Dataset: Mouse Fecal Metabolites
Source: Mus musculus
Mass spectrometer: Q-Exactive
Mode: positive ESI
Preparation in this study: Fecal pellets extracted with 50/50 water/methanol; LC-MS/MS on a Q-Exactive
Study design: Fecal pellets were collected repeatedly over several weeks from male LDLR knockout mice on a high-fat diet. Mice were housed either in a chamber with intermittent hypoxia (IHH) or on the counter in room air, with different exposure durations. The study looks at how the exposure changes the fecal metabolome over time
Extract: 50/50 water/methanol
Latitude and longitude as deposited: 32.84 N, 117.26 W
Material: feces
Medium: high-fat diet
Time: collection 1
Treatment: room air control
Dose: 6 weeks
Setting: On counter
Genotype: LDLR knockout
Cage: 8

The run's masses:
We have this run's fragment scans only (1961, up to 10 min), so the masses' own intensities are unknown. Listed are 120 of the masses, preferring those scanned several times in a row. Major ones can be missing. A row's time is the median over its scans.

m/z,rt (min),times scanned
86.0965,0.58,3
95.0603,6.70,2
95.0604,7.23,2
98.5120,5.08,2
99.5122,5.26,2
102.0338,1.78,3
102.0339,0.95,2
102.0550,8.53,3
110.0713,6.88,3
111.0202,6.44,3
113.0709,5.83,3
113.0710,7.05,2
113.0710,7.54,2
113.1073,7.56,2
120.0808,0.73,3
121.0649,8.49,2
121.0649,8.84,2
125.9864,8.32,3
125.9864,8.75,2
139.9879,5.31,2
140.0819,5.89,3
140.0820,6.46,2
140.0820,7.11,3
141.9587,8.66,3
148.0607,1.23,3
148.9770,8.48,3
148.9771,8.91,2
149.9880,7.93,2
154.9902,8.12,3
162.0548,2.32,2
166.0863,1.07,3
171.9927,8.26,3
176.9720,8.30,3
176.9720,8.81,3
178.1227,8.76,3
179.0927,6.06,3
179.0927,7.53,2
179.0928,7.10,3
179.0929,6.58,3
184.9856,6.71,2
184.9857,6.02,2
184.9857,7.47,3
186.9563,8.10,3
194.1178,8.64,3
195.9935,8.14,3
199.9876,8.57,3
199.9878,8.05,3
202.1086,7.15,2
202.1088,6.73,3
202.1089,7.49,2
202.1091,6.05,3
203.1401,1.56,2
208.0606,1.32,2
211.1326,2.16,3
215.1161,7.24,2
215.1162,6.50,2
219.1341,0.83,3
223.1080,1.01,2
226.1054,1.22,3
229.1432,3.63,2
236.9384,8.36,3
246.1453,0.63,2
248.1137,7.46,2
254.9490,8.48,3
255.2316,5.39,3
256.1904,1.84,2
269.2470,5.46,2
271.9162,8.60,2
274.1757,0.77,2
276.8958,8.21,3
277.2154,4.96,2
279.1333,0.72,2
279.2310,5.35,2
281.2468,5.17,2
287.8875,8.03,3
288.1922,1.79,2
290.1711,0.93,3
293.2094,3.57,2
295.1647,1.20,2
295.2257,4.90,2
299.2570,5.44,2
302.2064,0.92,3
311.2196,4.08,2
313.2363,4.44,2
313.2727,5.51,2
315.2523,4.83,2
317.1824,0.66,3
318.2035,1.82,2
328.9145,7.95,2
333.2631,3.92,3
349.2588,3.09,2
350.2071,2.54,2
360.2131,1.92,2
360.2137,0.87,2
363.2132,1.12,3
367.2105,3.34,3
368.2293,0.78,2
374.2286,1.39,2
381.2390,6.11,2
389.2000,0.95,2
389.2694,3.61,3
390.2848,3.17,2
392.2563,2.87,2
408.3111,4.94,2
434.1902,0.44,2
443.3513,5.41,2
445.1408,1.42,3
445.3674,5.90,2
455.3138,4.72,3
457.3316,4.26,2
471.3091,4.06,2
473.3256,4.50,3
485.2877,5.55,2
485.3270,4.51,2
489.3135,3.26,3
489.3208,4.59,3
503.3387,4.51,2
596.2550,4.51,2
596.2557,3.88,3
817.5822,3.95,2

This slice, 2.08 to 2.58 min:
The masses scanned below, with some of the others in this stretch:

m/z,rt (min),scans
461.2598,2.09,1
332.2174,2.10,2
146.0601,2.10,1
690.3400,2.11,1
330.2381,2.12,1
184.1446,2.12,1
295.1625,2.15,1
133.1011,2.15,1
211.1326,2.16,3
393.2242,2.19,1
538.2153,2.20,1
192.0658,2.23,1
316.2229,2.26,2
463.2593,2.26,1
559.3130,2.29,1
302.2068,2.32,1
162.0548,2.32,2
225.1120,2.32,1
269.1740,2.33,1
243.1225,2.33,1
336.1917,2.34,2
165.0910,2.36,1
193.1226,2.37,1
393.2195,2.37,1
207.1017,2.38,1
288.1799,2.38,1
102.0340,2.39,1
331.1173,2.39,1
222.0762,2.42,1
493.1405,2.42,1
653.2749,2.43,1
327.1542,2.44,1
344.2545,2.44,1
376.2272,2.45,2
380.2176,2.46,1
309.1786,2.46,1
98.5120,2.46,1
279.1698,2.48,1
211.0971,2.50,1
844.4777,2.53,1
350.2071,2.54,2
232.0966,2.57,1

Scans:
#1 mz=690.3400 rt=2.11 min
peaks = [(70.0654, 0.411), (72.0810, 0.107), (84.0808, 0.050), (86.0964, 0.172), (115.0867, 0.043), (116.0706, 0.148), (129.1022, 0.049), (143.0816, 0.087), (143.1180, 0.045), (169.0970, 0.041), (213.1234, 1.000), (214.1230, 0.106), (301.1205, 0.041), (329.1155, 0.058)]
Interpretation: Fragments with one fitting formula: 116.0706 C5H10NO2+, 86.0964 C5H12N+, 72.0810 C4H10N+, 70.0654 C4H8N+. No confident formula. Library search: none.

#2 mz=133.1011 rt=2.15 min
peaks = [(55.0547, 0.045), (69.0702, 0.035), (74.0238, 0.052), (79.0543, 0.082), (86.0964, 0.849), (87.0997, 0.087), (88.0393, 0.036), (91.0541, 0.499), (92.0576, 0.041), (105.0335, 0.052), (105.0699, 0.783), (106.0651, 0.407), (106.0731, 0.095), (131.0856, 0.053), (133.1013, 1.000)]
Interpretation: Losses from the precursor: C2H4 to 105.0699, C3H6 to 91.0541. Fragments with one fitting formula: 131.0856 C10H11+, 105.0699 C8H9+, 91.0541 C7H7+, 79.0543 C6H7+, 55.0547 C4H7+. No confident formula. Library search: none.

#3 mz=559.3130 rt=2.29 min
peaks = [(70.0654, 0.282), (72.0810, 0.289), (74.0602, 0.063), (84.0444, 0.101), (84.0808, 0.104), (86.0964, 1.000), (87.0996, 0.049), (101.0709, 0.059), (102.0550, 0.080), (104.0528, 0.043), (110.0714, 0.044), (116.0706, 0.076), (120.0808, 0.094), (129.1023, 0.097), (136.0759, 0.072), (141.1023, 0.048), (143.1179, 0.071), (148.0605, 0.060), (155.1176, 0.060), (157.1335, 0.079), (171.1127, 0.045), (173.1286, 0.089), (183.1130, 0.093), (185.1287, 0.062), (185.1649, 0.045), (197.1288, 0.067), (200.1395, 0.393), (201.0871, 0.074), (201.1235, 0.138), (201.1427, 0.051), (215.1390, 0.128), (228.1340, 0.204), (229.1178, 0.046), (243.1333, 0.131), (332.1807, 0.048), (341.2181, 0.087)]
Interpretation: Likely formula C24H42N6O9 ([M+H]+, ion C24H43N6O9+). A better scan would help confirm this.
Annotated peaks: 332.1807 C14H26N3O6+; 228.1340 C10H18N3O3+; 215.1390 C10H19N2O3+; 201.1235 C9H17N2O3+; 200.1395 C9H18N3O2+; 197.1288 C10H17N2O2+; 185.1649 C10H21N2O+; 185.1287 C9H17N2O2+; 183.1130 C9H15N2O2+; 173.1286 C8H17N2O2+; 171.1127 C8H15N2O2+; 157.1335 C8H17N2O+; 155.1176 C8H15N2O+; 148.0605 C5H10NO4+; 143.1179 C7H15N2O+; 141.1023 C7H13N2O+; 136.0759 C8H10NO+; 129.1023 C6H13N2O+; 120.0808 C8H10N+; 116.0706 C5H10NO2+; 110.0714 C5H8N3+; 102.0550 C4H8NO2+; 101.0709 C4H9N2O+; 86.0964 C5H12N+; 84.0808 C5H10N+; 84.0444 C4H6NO+; 74.0602 C3H8NO+; 72.0810 C4H10N+; 70.0654 C4H8N+

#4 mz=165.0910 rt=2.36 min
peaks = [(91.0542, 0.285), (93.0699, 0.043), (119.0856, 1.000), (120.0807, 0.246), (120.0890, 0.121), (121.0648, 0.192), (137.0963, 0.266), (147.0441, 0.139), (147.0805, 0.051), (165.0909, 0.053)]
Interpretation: Losses from the precursor: CO to 137.0963, CH2O2 to 119.0856. Candidate ion formulas, none certain: C10H13O2+, score 0.80. If C10H13O2+: peaks explained: 147.0805 C10H11O+, 137.0963 C9H13O+, 121.0648 C8H9O+, 119.0856 C9H11+, 93.0699 C7H9+, 91.0542 C7H7+. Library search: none.

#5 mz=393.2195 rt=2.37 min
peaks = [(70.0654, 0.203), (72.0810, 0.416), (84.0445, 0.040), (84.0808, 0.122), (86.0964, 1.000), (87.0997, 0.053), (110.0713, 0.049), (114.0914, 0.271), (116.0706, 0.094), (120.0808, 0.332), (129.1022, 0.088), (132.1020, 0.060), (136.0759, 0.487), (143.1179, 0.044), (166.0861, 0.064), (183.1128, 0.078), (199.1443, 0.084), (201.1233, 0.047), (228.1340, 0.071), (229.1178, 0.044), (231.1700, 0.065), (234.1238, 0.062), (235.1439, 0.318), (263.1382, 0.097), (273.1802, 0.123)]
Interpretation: Fragments with one fitting formula: 120.0808 C8H10N+, 116.0706 C5H10NO2+, 86.0964 C5H12N+, 84.0808 C5H10N+, 72.0810 C4H10N+, 70.0654 C4H8N+. No confident formula. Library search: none.

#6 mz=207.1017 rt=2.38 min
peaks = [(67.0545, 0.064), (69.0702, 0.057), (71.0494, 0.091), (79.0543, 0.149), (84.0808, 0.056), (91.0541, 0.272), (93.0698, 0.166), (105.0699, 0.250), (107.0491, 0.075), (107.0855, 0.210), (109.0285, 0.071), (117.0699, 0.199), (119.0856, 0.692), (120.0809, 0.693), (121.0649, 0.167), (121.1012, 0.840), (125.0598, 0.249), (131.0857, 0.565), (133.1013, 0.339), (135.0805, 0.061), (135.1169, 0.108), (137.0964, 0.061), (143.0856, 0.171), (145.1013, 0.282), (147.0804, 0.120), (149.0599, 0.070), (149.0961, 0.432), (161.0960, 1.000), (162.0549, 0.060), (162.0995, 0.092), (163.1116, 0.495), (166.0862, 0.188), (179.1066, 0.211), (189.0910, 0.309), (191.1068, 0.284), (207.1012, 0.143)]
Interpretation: Losses from the precursor: H2O to 189.0910, CO2 to 163.1116, CH2O2 to 161.0960, C2H2O3 to 133.1013. Fragments with one fitting formula: 145.1013 C11H13+, 143.0856 C11H11+, 135.1169 C10H15+, 133.1013 C10H13+, 131.0857 C10H11+, 119.0856 C9H11+, 117.0699 C9H9+, 107.0855 C8H11+, 105.0699 C8H9+, 93.0698 C7H9+, 91.0541 C7H7+, 84.0808 C5H10N+, 79.0543 C6H7+, 69.0702 C5H9+, 67.0545 C5H7+. No confident formula. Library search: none.

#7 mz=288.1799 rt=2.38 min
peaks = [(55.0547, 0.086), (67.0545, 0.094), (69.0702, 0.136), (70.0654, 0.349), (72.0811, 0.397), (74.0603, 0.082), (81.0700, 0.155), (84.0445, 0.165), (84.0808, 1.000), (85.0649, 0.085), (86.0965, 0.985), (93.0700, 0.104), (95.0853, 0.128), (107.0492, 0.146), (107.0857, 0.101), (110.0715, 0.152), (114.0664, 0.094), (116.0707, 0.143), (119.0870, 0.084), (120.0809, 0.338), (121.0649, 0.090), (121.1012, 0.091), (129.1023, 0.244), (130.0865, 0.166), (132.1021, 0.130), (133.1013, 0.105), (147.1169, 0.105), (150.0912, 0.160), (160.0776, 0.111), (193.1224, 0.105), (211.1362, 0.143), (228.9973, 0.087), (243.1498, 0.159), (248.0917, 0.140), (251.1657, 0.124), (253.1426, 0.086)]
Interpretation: Tentative composition C14H26NO5+.
Annotated peaks: 253.1426 C14H21O4+ loss of H2O + NH3; 193.1224 C12H17O2+; 150.0912 C9H12NO+; 147.1169 C11H15+; 133.1013 C10H13+; 132.1021 C6H14NO2+ loss of C8H12O3; 130.0865 C6H12NO2+ loss of C8H14O3; 121.0649 C8H9O+; 120.0809 C8H10N+; 116.0707 C5H10NO2+ loss of C9H16O3; 107.0857 C8H11+ loss of C6H15NO5; 107.0492 C7H7O+; 95.0853 C7H11+ loss of C7H15NO5; 93.0700 C7H9+ loss of C7H17NO5; 86.0965 C5H12N+; 85.0649 C5H9O+; 84.0808 C5H10N+; 84.0445 C4H6NO+; 81.0700 C6H9+; 74.0603 C3H8NO+; 72.0811 C4H10N+; 70.0654 C4H8N+; 69.0702 C5H9+; 67.0545 C5H7+; 55.0547 C4H7+

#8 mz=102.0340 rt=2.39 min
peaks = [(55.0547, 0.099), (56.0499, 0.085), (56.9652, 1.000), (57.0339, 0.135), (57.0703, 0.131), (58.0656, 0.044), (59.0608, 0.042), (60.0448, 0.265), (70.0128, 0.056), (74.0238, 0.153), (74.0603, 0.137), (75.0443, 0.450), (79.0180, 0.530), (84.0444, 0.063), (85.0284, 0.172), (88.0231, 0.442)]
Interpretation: No confident formula. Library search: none.

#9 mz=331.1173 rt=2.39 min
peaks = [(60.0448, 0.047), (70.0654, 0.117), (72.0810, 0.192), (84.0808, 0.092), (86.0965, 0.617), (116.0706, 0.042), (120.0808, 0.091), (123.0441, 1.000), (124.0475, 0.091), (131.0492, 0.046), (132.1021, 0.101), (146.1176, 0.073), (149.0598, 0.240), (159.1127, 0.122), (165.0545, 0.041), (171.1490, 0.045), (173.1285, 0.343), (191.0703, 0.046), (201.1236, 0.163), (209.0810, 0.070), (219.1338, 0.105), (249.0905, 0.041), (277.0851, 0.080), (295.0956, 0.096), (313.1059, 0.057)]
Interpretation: Fragments with one fitting formula: 120.0808 C8H10N+, 86.0965 C5H12N+, 84.0808 C5H10N+, 72.0810 C4H10N+, 70.0654 C4H8N+. Candidate ion formulas, none certain: C10H25N2O6P2+, score 0.09. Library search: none.

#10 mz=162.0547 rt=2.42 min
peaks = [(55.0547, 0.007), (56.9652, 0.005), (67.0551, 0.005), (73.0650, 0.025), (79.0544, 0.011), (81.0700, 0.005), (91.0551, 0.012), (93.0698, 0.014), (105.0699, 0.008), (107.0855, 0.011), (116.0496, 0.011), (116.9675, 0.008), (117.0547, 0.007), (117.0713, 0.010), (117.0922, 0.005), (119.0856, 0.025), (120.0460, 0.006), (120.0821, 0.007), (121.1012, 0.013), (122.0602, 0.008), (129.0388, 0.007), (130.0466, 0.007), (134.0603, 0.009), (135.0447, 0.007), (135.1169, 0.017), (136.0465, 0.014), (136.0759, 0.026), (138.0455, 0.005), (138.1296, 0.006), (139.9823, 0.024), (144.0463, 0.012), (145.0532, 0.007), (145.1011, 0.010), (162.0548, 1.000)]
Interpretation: Likely formula C9H7NO2 ([M+H]+, ion C9H8NO2+).

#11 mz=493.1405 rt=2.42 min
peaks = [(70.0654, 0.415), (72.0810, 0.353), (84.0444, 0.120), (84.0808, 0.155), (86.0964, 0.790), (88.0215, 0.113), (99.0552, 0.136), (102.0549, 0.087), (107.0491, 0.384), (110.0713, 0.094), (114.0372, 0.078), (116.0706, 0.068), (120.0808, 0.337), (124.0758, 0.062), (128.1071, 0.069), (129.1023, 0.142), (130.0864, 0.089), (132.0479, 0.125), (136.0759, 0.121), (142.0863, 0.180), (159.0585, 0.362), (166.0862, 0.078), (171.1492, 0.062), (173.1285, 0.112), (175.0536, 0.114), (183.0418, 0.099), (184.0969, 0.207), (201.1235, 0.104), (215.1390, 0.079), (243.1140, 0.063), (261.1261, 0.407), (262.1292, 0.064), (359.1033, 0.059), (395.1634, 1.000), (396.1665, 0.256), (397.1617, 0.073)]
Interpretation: Likely formula C19H29N2O9PS ([M+H]+, ion C19H30N2O9PS+). Class: Carboxylic acids and derivatives. A better scan would help confirm this.
Annotated peaks: 395.1634 C19H27N2O5S+ loss of H3PO4; 215.1390 C10H19N2O3+; 201.1235 C9H17N2O3+; 184.0969 C9H14NO3+; 183.0418 C5H12O5P+; 173.1285 C8H17N2O2+; 171.1492 C9H19N2O+; 166.0862 C9H12NO2+; 159.0585 C6H11N2OS+; 142.0863 C7H12NO2+; 136.0759 C8H10NO+; 132.0479 C5H10NOS+; 130.0864 C6H12NO2+; 129.1023 C6H13N2O+; 128.1071 C7H14NO+; 124.0758 C7H10NO+; 120.0808 C8H10N+; 116.0706 C5H10NO2+; 114.0372 C5H8NS+; 107.0491 C7H7O+; 102.0549 C4H8NO2+; 99.0552 C4H7N2O+; 88.0215 C3H6NS+; 86.0964 C5H12N+; 84.0808 C5H10N+; 84.0444 C4H6NO+; 72.0810 C4H10N+; 70.0654 C4H8N+
Chance of each structure for C19H29N2O9PS [M+H]+: CC(C)(COP(=O)(O)O)C(O)C(=O)NCCC(=O)NCCSC(=O)Cc1ccc(O)cc1 (in silico): 15%; none of these: 85%

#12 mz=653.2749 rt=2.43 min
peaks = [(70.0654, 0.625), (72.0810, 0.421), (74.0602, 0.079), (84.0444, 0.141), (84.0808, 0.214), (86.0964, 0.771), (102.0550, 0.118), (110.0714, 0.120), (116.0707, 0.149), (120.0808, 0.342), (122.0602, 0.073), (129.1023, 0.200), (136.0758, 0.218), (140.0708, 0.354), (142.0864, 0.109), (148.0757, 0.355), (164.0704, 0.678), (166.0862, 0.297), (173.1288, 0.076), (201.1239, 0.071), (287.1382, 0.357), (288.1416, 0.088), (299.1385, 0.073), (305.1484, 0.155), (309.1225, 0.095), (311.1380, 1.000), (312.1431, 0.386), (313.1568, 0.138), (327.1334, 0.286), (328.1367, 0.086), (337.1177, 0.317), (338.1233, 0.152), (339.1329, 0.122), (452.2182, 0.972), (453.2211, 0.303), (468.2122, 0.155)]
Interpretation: Fragments with one fitting formula: 120.0808 C8H10N+, 116.0707 C5H10NO2+, 102.0550 C4H8NO2+, 86.0964 C5H12N+, 84.0808 C5H10N+, 84.0444 C4H6NO+, 74.0602 C3H8NO+, 72.0810 C4H10N+, 70.0654 C4H8N+. Candidate ion formulas, none certain: C27H45N2O16+, score 0.14. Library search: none.

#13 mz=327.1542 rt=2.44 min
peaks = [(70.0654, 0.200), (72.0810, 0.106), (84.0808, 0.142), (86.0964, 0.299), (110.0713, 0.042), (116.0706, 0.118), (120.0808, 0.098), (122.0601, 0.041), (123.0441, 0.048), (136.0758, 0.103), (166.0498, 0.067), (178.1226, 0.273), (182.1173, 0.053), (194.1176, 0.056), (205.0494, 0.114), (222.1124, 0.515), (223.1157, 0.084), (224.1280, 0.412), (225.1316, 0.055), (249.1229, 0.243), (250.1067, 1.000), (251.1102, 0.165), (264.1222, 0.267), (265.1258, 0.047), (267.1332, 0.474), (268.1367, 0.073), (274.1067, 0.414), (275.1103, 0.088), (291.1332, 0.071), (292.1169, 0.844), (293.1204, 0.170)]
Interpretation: Tentative composition C15H23N2O6+.
Annotated peaks: 292.1169 C15H18NO5+ loss of H2O + NH3; 291.1332 C15H19N2O4+ loss of 2 H2O; 274.1067 C15H16NO4+ loss of 2 H2O + NH3; 267.1332 C13H19N2O4+ loss of C2H4O2; 264.1222 C14H18NO4+ loss of CH5NO2; 250.1067 C13H16NO4+ loss of C2H7NO2; 249.1229 C13H17N2O3+ loss of C2H6O3; 224.1280 C12H18NO3+ loss of C3H5NO3; 222.1124 C12H16NO3+ loss of C3H7NO3; 194.1176 C11H16NO2+ loss of C4H7NO4; 182.1173 C10H16NO2+ loss of C5H7NO4; 178.1226 C11H16NO+ loss of C4H7NO5; 166.0498 C8H8NO3+ loss of C7H15NO3; 136.0758 C8H10NO+ loss of C7H13NO5; 123.0441 C7H7O2+; 122.0601 C7H8NO+; 120.0808 C8H10N+; 116.0706 C5H10NO2+; 86.0964 C5H12N+; 84.0808 C5H10N+; 72.0810 C4H10N+; 70.0654 C4H8N+

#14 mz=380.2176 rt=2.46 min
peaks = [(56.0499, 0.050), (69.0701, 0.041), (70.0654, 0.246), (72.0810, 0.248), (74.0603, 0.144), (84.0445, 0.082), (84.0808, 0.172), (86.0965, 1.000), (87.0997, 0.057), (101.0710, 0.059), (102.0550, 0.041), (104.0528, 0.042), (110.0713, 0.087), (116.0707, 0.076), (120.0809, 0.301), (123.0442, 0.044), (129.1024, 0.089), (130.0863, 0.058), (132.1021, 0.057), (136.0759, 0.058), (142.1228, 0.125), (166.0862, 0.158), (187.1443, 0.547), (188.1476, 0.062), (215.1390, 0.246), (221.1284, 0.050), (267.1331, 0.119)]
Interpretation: [M+H]+ of C19H29N3O5; a weak lead is Thr-Ile-Phe, CCC(C)C(NC(=O)C(N)C(C)O)C(=O)NC(Cc1ccccc1)C(=O)O or something close to it. Class: Polypeptides.
Annotated peaks: 267.1331 C13H19N2O4+ loss of C6H11NO; 221.1284 C12H17N2O2+ loss of C7H13NO3; 215.1390 C10H19N2O3+ loss of C9H11NO2; 187.1443 C9H19N2O2+ loss of C10H11NO3; 166.0862 C9H12NO2+; 142.1228 C8H16NO+; 136.0759 C8H10NO+; 132.1021 C6H14NO2+; 130.0863 C6H12NO2+; 129.1024 C6H13N2O+; 123.0442 C7H7O2+; 120.0809 C8H10N+; 116.0707 C5H10NO2+; 110.0713 C5H8N3+; 102.0550 C4H8NO2+; 101.0710 C4H9N2O+; 86.0965 C5H12N+; 84.0808 C5H10N+; 84.0445 C4H6NO+; 74.0603 C3H8NO+; 72.0810 C4H10N+; 70.0654 C4H8N+; 69.0701 C5H9+; 56.0499 C3H6N+

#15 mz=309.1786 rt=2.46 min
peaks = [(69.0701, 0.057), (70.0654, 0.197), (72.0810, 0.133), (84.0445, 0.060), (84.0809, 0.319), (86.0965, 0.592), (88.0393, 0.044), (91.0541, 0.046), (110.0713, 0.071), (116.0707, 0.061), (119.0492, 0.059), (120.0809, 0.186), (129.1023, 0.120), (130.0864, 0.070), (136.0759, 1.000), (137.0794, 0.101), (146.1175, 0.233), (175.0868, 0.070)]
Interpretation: Tentative composition C16H25N2O4+. The call may need more than this one scan.
Annotated peaks: 175.0868 C10H11N2O+ loss of C6H14O3; 146.1175 C7H16NO2+ loss of C9H9NO2; 136.0759 C8H10NO+ loss of C8H15NO3; 130.0864 C6H12NO2+ loss of C10H13NO2; 129.1023 C6H13N2O+ loss of C10H12O3; 120.0809 C8H10N+ loss of C8H15NO4; 119.0492 C8H7O+ loss of C8H18N2O3; 116.0707 C5H10NO2+ loss of C11H15NO2; 91.0541 C7H7+; 88.0393 C3H6NO2+; 86.0965 C5H12N+; 84.0809 C5H10N+; 84.0445 C4H6NO+; 72.0810 C4H10N+; 70.0654 C4H8N+; 69.0701 C5H9+

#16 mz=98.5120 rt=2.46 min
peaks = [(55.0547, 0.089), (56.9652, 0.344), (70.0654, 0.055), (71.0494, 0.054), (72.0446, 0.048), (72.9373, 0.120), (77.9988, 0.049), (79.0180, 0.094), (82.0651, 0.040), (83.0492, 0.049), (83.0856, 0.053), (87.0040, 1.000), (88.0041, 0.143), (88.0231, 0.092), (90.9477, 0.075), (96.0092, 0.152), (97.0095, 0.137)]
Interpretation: No confident formula. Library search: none.

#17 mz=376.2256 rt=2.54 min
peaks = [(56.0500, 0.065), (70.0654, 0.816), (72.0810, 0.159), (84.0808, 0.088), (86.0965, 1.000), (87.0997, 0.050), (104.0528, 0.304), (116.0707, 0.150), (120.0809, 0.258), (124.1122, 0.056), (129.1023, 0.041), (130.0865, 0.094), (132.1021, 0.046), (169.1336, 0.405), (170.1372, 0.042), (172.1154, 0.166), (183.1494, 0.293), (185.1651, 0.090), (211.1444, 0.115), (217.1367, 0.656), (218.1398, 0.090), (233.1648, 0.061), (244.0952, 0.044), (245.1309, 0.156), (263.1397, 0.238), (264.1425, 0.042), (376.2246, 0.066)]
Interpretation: Likely formula C20H29N3O4 ([M+H]+, ion C20H30N3O4+).
Annotated peaks: 376.2246 precursor; 263.1397 C14H19N2O3+ loss of C6H11NO; 245.1309 C19H17+; 244.0952 C14H14NO3+ loss of C6H16N2O; 233.1648 C14H21N2O+ loss of C6H9NO3; 211.1444 C11H19N2O2+ loss of C9H11NO2; 185.1651 C10H21N2O+ loss of C10H9NO3; 183.1494 C10H19N2O+ loss of C10H11NO3; 169.1336 C9H17N2O+; 132.1021 C6H14NO2+; 130.0865 C6H12NO2+; 129.1023 C6H13N2O+; 124.1122 C8H14N+; 120.0809 C8H10N+; 116.0707 C5H10NO2+; 86.0965 C5H12N+; 84.0808 C5H10N+; 72.0810 C4H10N+; 70.0654 C4H8N+; 56.0500 C3H6N+

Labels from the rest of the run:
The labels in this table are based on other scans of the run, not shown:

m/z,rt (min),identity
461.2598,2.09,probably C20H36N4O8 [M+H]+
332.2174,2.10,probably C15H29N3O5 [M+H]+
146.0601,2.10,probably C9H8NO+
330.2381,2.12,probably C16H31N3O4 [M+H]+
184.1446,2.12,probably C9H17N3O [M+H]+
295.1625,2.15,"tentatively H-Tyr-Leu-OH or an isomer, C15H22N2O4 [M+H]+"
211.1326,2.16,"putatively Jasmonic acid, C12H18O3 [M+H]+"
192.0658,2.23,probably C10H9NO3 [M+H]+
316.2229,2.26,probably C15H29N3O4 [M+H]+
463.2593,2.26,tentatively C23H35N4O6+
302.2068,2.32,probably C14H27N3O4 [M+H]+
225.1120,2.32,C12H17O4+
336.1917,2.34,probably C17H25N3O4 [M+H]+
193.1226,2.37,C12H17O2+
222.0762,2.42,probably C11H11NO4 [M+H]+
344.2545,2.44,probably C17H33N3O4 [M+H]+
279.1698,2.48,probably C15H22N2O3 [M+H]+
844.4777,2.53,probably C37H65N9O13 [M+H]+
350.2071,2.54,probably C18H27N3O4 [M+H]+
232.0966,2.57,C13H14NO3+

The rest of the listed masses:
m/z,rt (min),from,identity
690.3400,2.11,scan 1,no label
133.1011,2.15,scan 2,no label
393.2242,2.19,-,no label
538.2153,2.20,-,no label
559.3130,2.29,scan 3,probably C24H42N6O9 [M+H]+
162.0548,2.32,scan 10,probably C9H7NO2 [M+H]+
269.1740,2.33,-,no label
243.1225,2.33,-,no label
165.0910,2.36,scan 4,no label
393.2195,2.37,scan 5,no label
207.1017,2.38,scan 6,no label
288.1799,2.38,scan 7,tentatively C14H26NO5+
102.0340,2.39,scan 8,no label
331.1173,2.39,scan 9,no label
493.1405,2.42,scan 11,probably C19H29N2O9PS [M+H]+
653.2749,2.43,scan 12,no label
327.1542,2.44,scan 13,tentatively C15H23N2O6+
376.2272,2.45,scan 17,probably C20H29N3O4 [M+H]+
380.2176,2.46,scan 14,"tentatively Thr-Ile-Phe or an isomer, C19H29N3O5 [M+H]+"
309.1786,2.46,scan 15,tentatively C16H25N2O4+
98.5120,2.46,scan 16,no label
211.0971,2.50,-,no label